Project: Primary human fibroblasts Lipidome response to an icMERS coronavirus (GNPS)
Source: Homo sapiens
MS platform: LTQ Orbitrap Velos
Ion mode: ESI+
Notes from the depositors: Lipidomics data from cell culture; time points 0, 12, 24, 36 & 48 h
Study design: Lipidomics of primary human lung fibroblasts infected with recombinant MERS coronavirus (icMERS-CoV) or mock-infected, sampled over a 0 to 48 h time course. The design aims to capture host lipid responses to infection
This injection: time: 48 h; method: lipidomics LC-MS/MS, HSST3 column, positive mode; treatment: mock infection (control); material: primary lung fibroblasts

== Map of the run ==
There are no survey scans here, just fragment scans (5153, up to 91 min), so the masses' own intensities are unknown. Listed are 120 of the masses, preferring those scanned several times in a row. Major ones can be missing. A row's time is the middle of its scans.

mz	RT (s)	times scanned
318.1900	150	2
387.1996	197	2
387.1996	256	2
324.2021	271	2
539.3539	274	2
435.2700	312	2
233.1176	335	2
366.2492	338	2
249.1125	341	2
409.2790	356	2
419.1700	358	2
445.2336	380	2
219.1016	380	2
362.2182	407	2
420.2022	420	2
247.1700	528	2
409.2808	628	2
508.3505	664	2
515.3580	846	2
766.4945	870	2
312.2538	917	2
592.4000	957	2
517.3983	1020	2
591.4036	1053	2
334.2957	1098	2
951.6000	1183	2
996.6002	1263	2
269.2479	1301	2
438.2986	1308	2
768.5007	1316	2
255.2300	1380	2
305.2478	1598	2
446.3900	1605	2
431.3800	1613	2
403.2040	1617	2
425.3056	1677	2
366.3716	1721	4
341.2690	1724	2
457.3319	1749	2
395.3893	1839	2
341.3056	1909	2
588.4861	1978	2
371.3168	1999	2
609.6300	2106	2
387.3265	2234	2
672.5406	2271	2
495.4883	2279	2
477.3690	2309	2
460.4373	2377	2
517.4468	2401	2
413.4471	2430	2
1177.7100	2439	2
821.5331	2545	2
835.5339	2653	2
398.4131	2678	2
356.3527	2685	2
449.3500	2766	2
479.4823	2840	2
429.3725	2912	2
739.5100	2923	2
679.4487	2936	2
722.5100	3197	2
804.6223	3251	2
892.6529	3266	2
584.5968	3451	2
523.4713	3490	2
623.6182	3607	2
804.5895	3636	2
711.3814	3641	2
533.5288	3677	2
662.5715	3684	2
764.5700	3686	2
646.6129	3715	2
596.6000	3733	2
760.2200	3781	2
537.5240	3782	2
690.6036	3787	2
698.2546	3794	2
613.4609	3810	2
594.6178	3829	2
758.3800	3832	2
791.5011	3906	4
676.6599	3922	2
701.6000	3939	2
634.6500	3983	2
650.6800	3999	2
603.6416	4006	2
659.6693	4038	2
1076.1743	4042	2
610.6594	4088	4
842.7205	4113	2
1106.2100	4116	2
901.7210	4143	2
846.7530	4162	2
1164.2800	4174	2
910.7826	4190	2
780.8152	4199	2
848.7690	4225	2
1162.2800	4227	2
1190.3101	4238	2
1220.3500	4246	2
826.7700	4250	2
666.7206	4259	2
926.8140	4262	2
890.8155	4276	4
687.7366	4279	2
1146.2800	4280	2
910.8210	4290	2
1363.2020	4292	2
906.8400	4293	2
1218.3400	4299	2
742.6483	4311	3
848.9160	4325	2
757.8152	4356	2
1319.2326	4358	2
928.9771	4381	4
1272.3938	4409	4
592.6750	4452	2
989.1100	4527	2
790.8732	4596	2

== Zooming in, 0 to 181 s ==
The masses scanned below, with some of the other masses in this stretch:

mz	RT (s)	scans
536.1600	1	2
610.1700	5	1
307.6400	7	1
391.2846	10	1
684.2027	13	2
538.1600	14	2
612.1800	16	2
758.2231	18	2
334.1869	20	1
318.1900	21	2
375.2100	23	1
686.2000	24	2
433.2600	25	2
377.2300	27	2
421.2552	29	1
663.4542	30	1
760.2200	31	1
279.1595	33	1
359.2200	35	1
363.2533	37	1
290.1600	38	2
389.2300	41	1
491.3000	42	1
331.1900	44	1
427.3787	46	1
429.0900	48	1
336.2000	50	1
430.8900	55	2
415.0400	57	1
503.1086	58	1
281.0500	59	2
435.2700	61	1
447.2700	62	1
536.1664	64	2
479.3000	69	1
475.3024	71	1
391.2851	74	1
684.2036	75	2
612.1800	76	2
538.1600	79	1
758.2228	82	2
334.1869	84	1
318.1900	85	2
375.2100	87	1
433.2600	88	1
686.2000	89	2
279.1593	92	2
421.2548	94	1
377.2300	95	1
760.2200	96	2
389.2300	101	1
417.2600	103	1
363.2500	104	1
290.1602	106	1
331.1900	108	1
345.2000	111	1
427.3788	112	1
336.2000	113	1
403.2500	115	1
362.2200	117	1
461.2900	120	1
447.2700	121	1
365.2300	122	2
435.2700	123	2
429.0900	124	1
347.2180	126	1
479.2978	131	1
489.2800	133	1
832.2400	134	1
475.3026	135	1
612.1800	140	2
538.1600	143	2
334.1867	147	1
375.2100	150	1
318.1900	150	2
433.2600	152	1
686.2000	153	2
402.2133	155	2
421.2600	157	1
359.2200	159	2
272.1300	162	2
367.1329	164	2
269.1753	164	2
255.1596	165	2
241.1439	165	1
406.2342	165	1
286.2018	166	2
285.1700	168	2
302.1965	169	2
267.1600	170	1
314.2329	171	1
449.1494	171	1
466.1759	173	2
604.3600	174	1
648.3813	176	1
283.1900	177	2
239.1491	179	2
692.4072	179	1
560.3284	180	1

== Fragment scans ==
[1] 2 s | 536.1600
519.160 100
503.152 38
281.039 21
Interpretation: Reads as siloxane background ion. This scan alone may not settle the call. Confidence 0.93.

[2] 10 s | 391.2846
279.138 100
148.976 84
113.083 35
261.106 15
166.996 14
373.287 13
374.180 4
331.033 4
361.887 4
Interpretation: Ion formula probably C24H39O4+. This scan alone may not settle the call. Much of the strong signal is not assigned to this ion.

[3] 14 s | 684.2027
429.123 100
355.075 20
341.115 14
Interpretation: Reads as siloxane background ion. This scan alone may not settle the call. Confidence 0.93.

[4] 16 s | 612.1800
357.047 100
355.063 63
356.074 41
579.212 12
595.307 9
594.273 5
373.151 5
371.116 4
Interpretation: Reads as siloxane background ion. This scan alone may not settle the call. Confidence 0.90.

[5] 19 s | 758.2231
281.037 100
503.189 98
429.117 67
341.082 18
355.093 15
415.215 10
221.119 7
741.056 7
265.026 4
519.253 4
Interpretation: Reads as siloxane background ion. This scan alone may not settle the call. Confidence 0.93.

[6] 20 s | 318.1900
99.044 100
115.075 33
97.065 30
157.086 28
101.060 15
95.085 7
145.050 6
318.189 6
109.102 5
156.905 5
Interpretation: C15H28NO6+; most likely C15H24O6 as [M+NH4]+. No structure assigned. Confidence 0.91.
Peaks: 318.189 C15H28NO6+ (precursor); 157.086 C8H13O3+; 145.050 C6H9O4+; 115.075 C6H11O2+; 109.102 C8H13+; 101.060 C5H9O2+; 99.044 C5H7O2+; 97.065 C6H9O+; 95.085 C7H11+

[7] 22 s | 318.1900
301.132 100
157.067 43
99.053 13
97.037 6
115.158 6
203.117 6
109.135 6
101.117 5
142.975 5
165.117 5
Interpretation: Ion formula C15H28NO6+; adduct and structure open. This scan alone may not settle the call. Much of the strong signal is not assigned to this ion.

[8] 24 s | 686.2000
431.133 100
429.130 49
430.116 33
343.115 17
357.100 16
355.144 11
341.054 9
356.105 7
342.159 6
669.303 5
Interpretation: Reads as siloxane background ion. This scan alone may not settle the call. Confidence 0.93.

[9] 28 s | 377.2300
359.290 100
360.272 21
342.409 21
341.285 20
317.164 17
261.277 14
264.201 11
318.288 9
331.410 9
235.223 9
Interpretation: Ion formula probably C20H34NaO5+. This scan alone may not settle the call. Much of the strong signal is not assigned to this ion.

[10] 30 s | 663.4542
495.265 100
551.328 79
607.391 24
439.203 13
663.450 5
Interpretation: Likely Tris(2,4-di-tert-butylphenyl)phosphate, CC(C)(C)c1ccc(OP(=O)(Oc2ccc(C(C)(C)C)cc2C(C)(C)C)Oc2ccc(C(C)(C)C)cc2C(C)(C)C)c(C(C)(C)C)c1 or a close isomer (C42H63O4P, [M+H]+). Confidence 0.75. Likely class: Organic phosphoric acids and derivatives.
Chance of each structure for C42H63O4P [M+H]+: Tris(2,4-di-tert-butylphenyl)phosphate, CC(C)(C)c1ccc(OP(=O)(Oc2ccc(C(C)(C)C)cc2C(C)(C)C)Oc2ccc(C(C)(C)C)cc2C(C)(C)C)c(C(C)(C)C)c1 40%; tris(3,5-ditert-butylphenyl) phosphate, CC(C)(C)c1cc(OP(=O)(Oc2cc(C(C)(C)C)cc(C(C)(C)C)c2)Oc2cc(C(C)(C)C)cc(C(C)(C)C)c2)cc(C(C)(C)C)c1 4%; other 56%
Peaks: 663.450 C42H64O4P+ (precursor); 607.391 C38H56O4P+ (loss of C4H8); 551.328 C34H48O4P+; 495.265 C30H40O4P+; 439.203 C26H32O4P+

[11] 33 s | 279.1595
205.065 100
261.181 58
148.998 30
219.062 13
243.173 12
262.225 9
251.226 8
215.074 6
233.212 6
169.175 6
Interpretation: Ion formula C16H23O4+; adduct and structure open. This scan alone may not settle the call. Much of the strong signal is not assigned to this ion.

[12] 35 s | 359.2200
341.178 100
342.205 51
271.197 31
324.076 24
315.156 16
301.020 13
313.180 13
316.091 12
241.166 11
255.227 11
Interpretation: Ion formula probably C22H31O4+. This spectrum alone may not be enough to confirm it. Much of the strong signal is not assigned to this ion.

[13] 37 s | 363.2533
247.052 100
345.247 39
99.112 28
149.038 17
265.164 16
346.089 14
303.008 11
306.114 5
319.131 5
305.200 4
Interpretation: Ion formula probably C22H35O4+. Much of the strong signal is not assigned to this ion.

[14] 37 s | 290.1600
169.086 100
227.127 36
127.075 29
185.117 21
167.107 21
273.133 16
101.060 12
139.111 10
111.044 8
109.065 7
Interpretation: C13H24NO6+; most likely C13H20O6 as [M+NH4]+. No structure assigned. Confidence 0.91.
Chance of each structure for C13H20O6 [M+NH4]+: 6,8-dioxotridecanedioic acid, O=C(O)CCCCC(=O)CC(=O)CCCCC(=O)O 5%; CCC1CC(=O)OC(C)CC(=O)OC(C)CC(=O)O1 3%; CC(C)(CC(=O)CC(=O)CC(C)(C)C(=O)O)C(=O)O (in silico) 3%; other 89%
Peaks: 273.133 C13H21O6+ (loss of NH3); 227.127 C12H19O4+ (loss of CH5NO2); 185.117 C10H17O3+; 169.086 C9H13O3+; 167.107 C10H15O2+; 139.111 C9H15O+; 127.075 C7H11O2+; 111.044 C6H7O2+; 109.065 C7H9O+; 101.060 C5H9O2+

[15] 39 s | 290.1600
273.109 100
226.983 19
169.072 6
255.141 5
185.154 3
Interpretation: Ion formula C13H24NO6+; adduct and structure open. This scan alone may not settle the call. Much of the strong signal is not assigned to this ion.

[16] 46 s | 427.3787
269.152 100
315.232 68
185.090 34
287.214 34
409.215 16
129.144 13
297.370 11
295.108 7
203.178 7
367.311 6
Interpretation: Ion formula probably C26H51O4+. This scan alone may not settle the call. Much of the strong signal is not assigned to this ion.

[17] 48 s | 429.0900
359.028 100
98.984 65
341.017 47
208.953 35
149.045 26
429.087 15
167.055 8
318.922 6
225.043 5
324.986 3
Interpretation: Reads as siloxane background ion. Confidence 0.95.

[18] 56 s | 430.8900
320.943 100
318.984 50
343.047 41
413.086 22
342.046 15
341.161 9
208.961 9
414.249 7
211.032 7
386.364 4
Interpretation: Reads as inorganic or metal-containing ion. This scan alone may not settle the call. Confidence 0.74.

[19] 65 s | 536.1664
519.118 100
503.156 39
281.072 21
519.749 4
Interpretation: Reads as siloxane background ion. This scan alone may not settle the call. Confidence 0.93.

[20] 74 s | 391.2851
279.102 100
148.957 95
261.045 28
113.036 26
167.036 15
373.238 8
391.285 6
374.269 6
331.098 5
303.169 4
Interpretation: Ion formula probably C24H39O4+. This scan alone may not settle the call. Much of the strong signal is not assigned to this ion.

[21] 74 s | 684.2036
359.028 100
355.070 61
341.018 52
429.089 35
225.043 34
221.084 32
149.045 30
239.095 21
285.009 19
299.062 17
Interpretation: Reads as siloxane background ion. Confidence 0.95.

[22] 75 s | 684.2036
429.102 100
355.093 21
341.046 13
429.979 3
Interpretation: Reads as siloxane background ion. This scan alone may not settle the call. Confidence 0.93.

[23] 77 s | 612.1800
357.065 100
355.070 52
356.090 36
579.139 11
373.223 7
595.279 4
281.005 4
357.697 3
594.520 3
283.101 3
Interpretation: Reads as siloxane background ion. This scan alone may not settle the call. Confidence 0.93.

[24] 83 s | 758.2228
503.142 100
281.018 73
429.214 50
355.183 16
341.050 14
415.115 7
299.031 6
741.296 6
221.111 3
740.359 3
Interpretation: Reads as siloxane background ion. This scan alone may not settle the call. Confidence 0.93.

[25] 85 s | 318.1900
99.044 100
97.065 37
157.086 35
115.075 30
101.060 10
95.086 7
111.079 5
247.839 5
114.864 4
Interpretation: C15H28NO6+; most likely C15H24O6 as [M+NH4]+. No structure assigned. Confidence 0.86.
Peaks: 157.086 C8H13O3+; 115.075 C6H11O2+; 111.079 C7H11O+; 101.060 C5H9O2+; 99.044 C5H7O2+; 97.065 C6H9O+; 95.086 C7H11+

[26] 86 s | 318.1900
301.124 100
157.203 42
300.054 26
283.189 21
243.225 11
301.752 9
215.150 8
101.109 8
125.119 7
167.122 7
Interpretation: Ion formula C15H28NO6+; adduct and structure open. This scan alone may not settle the call. Much of the strong signal is not assigned to this ion.

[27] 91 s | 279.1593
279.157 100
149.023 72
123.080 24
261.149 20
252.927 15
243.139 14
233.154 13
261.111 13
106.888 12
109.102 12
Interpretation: C16H23O4+; most likely C16H22O4 as [M+H]+. No structure assigned. Confidence 0.91. Likely class: Benzene and substituted derivatives.
Peaks: 279.157 C16H23O4+ (precursor); 261.149 C16H21O3+ (loss of H2O); 243.139 C16H19O2+ (loss of 2 H2O); 233.154 C15H21O2+ (loss of CH2O2); 149.023 C8H5O3+; 123.080 C8H11O+; 109.102 C8H13+

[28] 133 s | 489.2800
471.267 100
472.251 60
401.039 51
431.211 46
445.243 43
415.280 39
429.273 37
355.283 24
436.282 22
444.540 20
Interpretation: Mass differences fit NH3 to 472.251, C2H2O3 to 415.280. Formula: undetermined. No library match.

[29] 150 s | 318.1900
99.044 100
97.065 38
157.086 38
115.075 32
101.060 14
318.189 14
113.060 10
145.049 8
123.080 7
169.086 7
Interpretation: C15H28NO6+; most likely C15H24O6 as [M+NH4]+. No structure assigned. Confidence 0.91.
Peaks: 318.189 C15H28NO6+ (precursor); 169.086 C9H13O3+; 157.086 C8H13O3+; 145.049 C6H9O4+; 123.080 C8H11O+; 115.075 C6H11O2+; 113.060 C6H9O2+; 101.060 C5H9O2+; 99.044 C5H7O2+; 97.065 C6H9O+

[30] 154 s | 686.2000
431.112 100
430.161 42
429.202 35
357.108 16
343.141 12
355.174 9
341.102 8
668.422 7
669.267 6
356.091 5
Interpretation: Reads as siloxane background ion. This scan alone may not settle the call. Confidence 0.93.

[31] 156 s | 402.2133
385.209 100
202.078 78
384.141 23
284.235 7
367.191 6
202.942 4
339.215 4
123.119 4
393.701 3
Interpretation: C19H32NO8+; most likely C19H31NO8 as [M+H]+. No structure assigned. Confidence 0.91. Likely class: Carboxylic acids and derivatives. This scan alone may not settle the call.
Chance of each structure for C19H31NO8 [M+H]+: CC1(C)CC(OC(=O)CCC(=O)O)CC(C)(C)N1CCOC(=O)CCC(=O)O (in silico) 20%; other 80%
Peaks: 385.209 C19H31NO7+•; 202.078 C16H10+•

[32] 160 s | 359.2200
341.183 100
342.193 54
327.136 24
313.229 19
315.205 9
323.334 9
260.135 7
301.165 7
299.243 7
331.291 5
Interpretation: Mass differences fit NH3 to 342.193. Tentative formulas, best first: C17H31N2O6+ 0.19. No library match.

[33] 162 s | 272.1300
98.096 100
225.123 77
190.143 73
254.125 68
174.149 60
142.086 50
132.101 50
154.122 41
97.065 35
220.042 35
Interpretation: Fragments with one fitting formula: 98.096 C6H12N+. Formula: undetermined. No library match.

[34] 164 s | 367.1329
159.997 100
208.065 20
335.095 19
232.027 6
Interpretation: Tentatively COC(=O)C(NC(=O)Cc1ccccc1)C1NC(C(=O)O)C(C)(C)S1 (C17H22N2O5S, [M+H]+). This scan alone may not settle the call. Confidence 0.67.
Chance of each structure for C17H22N2O5S [M+H]+: COC(=O)C(NC(=O)Cc1ccccc1)C1NC(C(=O)O)C(C)(C)S1 67%; other 33%
Peaks: 232.027 C8H10NO5S+; 208.065 C7H14NO4S+

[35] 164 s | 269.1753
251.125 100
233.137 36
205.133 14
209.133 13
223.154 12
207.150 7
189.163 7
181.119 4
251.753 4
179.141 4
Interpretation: Ion formula C15H25O4+; adduct and structure open. This scan alone may not settle the call. Much of the strong signal is not assigned to this ion.

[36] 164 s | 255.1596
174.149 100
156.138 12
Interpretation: Ion formula probably C14H23O4+. This scan alone may not settle the call. Much of the strong signal is not assigned to this ion.

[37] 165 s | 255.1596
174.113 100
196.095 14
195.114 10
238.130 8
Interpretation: Ion formula probably C14H23O4+. This scan alone may not settle the call. Much of the strong signal is not assigned to this ion.

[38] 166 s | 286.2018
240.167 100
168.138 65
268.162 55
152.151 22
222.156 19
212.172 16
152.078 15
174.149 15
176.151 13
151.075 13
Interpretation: Ion formula probably C15H28NO4+. This scan alone may not settle the call. Much of the strong signal is not assigned to this ion.

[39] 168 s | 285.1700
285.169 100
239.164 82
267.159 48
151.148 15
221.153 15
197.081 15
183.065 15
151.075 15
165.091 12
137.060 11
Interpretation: Ion formula C15H25O5+; adduct and structure open. Confidence 1.00.
Peaks: 285.169 C15H25O5+ (precursor); 267.159 C15H23O4+ (loss of H2O); 239.164 C14H23O3+ (loss of CH2O2); 221.153 C14H21O2+ (loss of CH2O2 + H2O); 197.081 C10H13O4+ (loss of C5H12O); 183.065 C9H11O4+; 165.091 C10H13O2+; 151.148 C11H19+; 151.075 C9H11O2+; 137.060 C8H9O2+

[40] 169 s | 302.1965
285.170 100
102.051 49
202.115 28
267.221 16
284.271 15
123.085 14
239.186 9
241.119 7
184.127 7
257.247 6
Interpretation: Ion formula C15H28NO5+; adduct and structure open. This scan alone may not settle the call.

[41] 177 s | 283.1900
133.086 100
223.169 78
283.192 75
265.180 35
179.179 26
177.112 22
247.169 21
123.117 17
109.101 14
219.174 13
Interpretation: C16H27O4+; most likely C16H26O4 as [M+H]+. No structure assigned. Confidence 0.86.
Peaks: 283.192 C16H27O4+ (precursor); 265.180 C16H25O3+ (loss of H2O); 247.169 C16H23O2+ (loss of 2 H2O); 223.169 C14H23O2+ (loss of C2H4O2); 219.174 C15H23O+ (loss of CH2O2 + H2O); 179.179 C13H23+; 123.117 C9H15+; 109.101 C8H13+

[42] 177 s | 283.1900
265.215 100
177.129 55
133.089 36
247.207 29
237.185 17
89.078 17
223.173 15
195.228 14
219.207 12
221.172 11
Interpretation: Ion formula C16H27O4+; adduct and structure open. This scan alone may not settle the call. Much of the strong signal is not assigned to this ion.

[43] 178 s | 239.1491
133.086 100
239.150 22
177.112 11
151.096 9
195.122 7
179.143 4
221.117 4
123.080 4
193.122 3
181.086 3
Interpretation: [M+H]+ of C10H22O6, probably pentaethylene glycol, OCCOCCOCCOCCOCCO. Confidence 0.88. Likely class: Organooxygen compounds.
Chance of each structure for C10H22O6 [M+H]+: pentaethylene glycol, OCCOCCOCCOCCOCCO 88%; other 12%
Peaks: 239.150 C10H23O6+ (precursor); 195.122 C8H19O5+ (loss of C2H4O); 177.112 C8H17O4+ (piece *CCOCCOCCOCCO); 151.096 C6H15O4+ (piece *OCCOCCOCCO); 133.086 C6H13O3+ (piece *CCOCCOCCO)

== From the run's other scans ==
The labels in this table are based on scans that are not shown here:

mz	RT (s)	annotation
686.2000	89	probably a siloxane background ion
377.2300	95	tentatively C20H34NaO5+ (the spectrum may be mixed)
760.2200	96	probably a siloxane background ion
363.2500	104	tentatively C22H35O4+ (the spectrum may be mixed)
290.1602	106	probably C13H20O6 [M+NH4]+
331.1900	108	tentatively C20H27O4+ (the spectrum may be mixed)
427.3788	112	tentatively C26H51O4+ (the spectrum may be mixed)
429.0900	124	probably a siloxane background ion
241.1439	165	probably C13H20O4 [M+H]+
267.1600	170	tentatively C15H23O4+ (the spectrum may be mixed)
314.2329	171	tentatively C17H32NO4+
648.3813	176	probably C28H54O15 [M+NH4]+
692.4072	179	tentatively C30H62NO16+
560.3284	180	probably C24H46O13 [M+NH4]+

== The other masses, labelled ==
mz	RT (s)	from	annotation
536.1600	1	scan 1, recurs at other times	probably a siloxane background ion (perhaps background, or a peak's tail)
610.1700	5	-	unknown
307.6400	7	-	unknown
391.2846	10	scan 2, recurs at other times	tentatively C24H39O4+ (the spectrum may be mixed) (perhaps background, or a peak's tail)
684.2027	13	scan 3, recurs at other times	probably a siloxane background ion (perhaps background, or a peak's tail)
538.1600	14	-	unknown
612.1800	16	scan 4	probably a siloxane background ion
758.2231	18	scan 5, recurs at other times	probably a siloxane background ion (perhaps background, or a peak's tail)
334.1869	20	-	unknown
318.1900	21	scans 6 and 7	probably C15H24O6 [M+NH4]+
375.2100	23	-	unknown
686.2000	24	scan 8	probably a siloxane background ion
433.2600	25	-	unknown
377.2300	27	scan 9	tentatively C20H34NaO5+ (the spectrum may be mixed)
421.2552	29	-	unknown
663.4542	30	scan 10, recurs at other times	likely Tris(2,4-di-tert-butylphenyl)phosphate or an isomer, C42H63O4P [M+H]+, usually a lab contaminant (perhaps background, or a peak's tail)
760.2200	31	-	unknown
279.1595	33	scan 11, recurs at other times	probably C16H23O4+ (the spectrum may be mixed) (perhaps background, or a peak's tail)
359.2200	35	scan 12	tentatively C22H31O4+ (the spectrum may be mixed)
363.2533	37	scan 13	tentatively C22H35O4+ (the spectrum may be mixed)
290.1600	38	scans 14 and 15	probably C13H20O6 [M+NH4]+
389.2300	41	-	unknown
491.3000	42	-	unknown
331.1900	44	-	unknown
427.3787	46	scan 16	tentatively C26H51O4+ (the spectrum may be mixed)
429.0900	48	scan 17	probably a siloxane background ion
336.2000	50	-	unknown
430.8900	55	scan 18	probably an inorganic or metal-containing ion
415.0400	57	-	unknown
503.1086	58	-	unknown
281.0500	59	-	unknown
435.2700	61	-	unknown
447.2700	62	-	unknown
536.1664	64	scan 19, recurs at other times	probably a siloxane background ion (perhaps background, or a peak's tail)
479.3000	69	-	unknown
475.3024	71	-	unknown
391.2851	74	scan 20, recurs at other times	tentatively C24H39O4+ (the spectrum may be mixed) (perhaps background, or a peak's tail)
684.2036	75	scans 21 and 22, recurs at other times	probably a siloxane background ion (perhaps background, or a peak's tail)
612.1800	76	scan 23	probably a siloxane background ion
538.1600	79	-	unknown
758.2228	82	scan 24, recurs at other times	probably a siloxane background ion (perhaps background, or a peak's tail)
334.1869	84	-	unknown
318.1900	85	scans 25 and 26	probably C15H24O6 [M+NH4]+
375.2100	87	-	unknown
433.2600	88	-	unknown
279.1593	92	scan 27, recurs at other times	probably C16H22O4 [M+H]+ (perhaps background, or a peak's tail)
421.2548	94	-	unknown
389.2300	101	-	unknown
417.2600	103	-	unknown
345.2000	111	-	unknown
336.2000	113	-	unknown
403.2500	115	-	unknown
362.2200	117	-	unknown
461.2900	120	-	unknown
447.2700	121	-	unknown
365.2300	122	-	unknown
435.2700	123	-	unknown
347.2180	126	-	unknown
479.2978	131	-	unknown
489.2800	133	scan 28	unknown
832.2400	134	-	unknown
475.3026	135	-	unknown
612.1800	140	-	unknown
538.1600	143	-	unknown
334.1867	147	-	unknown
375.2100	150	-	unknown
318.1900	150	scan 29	probably C15H24O6 [M+NH4]+
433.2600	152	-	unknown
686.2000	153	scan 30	probably a siloxane background ion
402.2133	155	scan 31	probably C19H31NO8 [M+H]+
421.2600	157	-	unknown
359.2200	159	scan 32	unknown
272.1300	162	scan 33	unknown
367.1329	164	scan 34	tentatively COC(=O)C(NC(=O)Cc1ccccc1)C1NC(C(=O)O)C(C)(C)S1, C17H22N2O5S [M+H]+
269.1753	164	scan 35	probably C15H25O4+ (the spectrum may be mixed)
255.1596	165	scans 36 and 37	tentatively C14H23O4+ (the spectrum may be mixed)
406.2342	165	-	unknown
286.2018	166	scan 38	tentatively C15H28NO4+ (the spectrum may be mixed)
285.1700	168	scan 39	C15H25O5+
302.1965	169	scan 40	probably C15H28NO5+
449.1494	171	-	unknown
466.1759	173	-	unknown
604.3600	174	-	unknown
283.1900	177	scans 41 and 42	probably C16H26O4 [M+H]+
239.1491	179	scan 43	likely pentaethylene glycol, C10H22O6 [M+H]+, usually a lab contaminant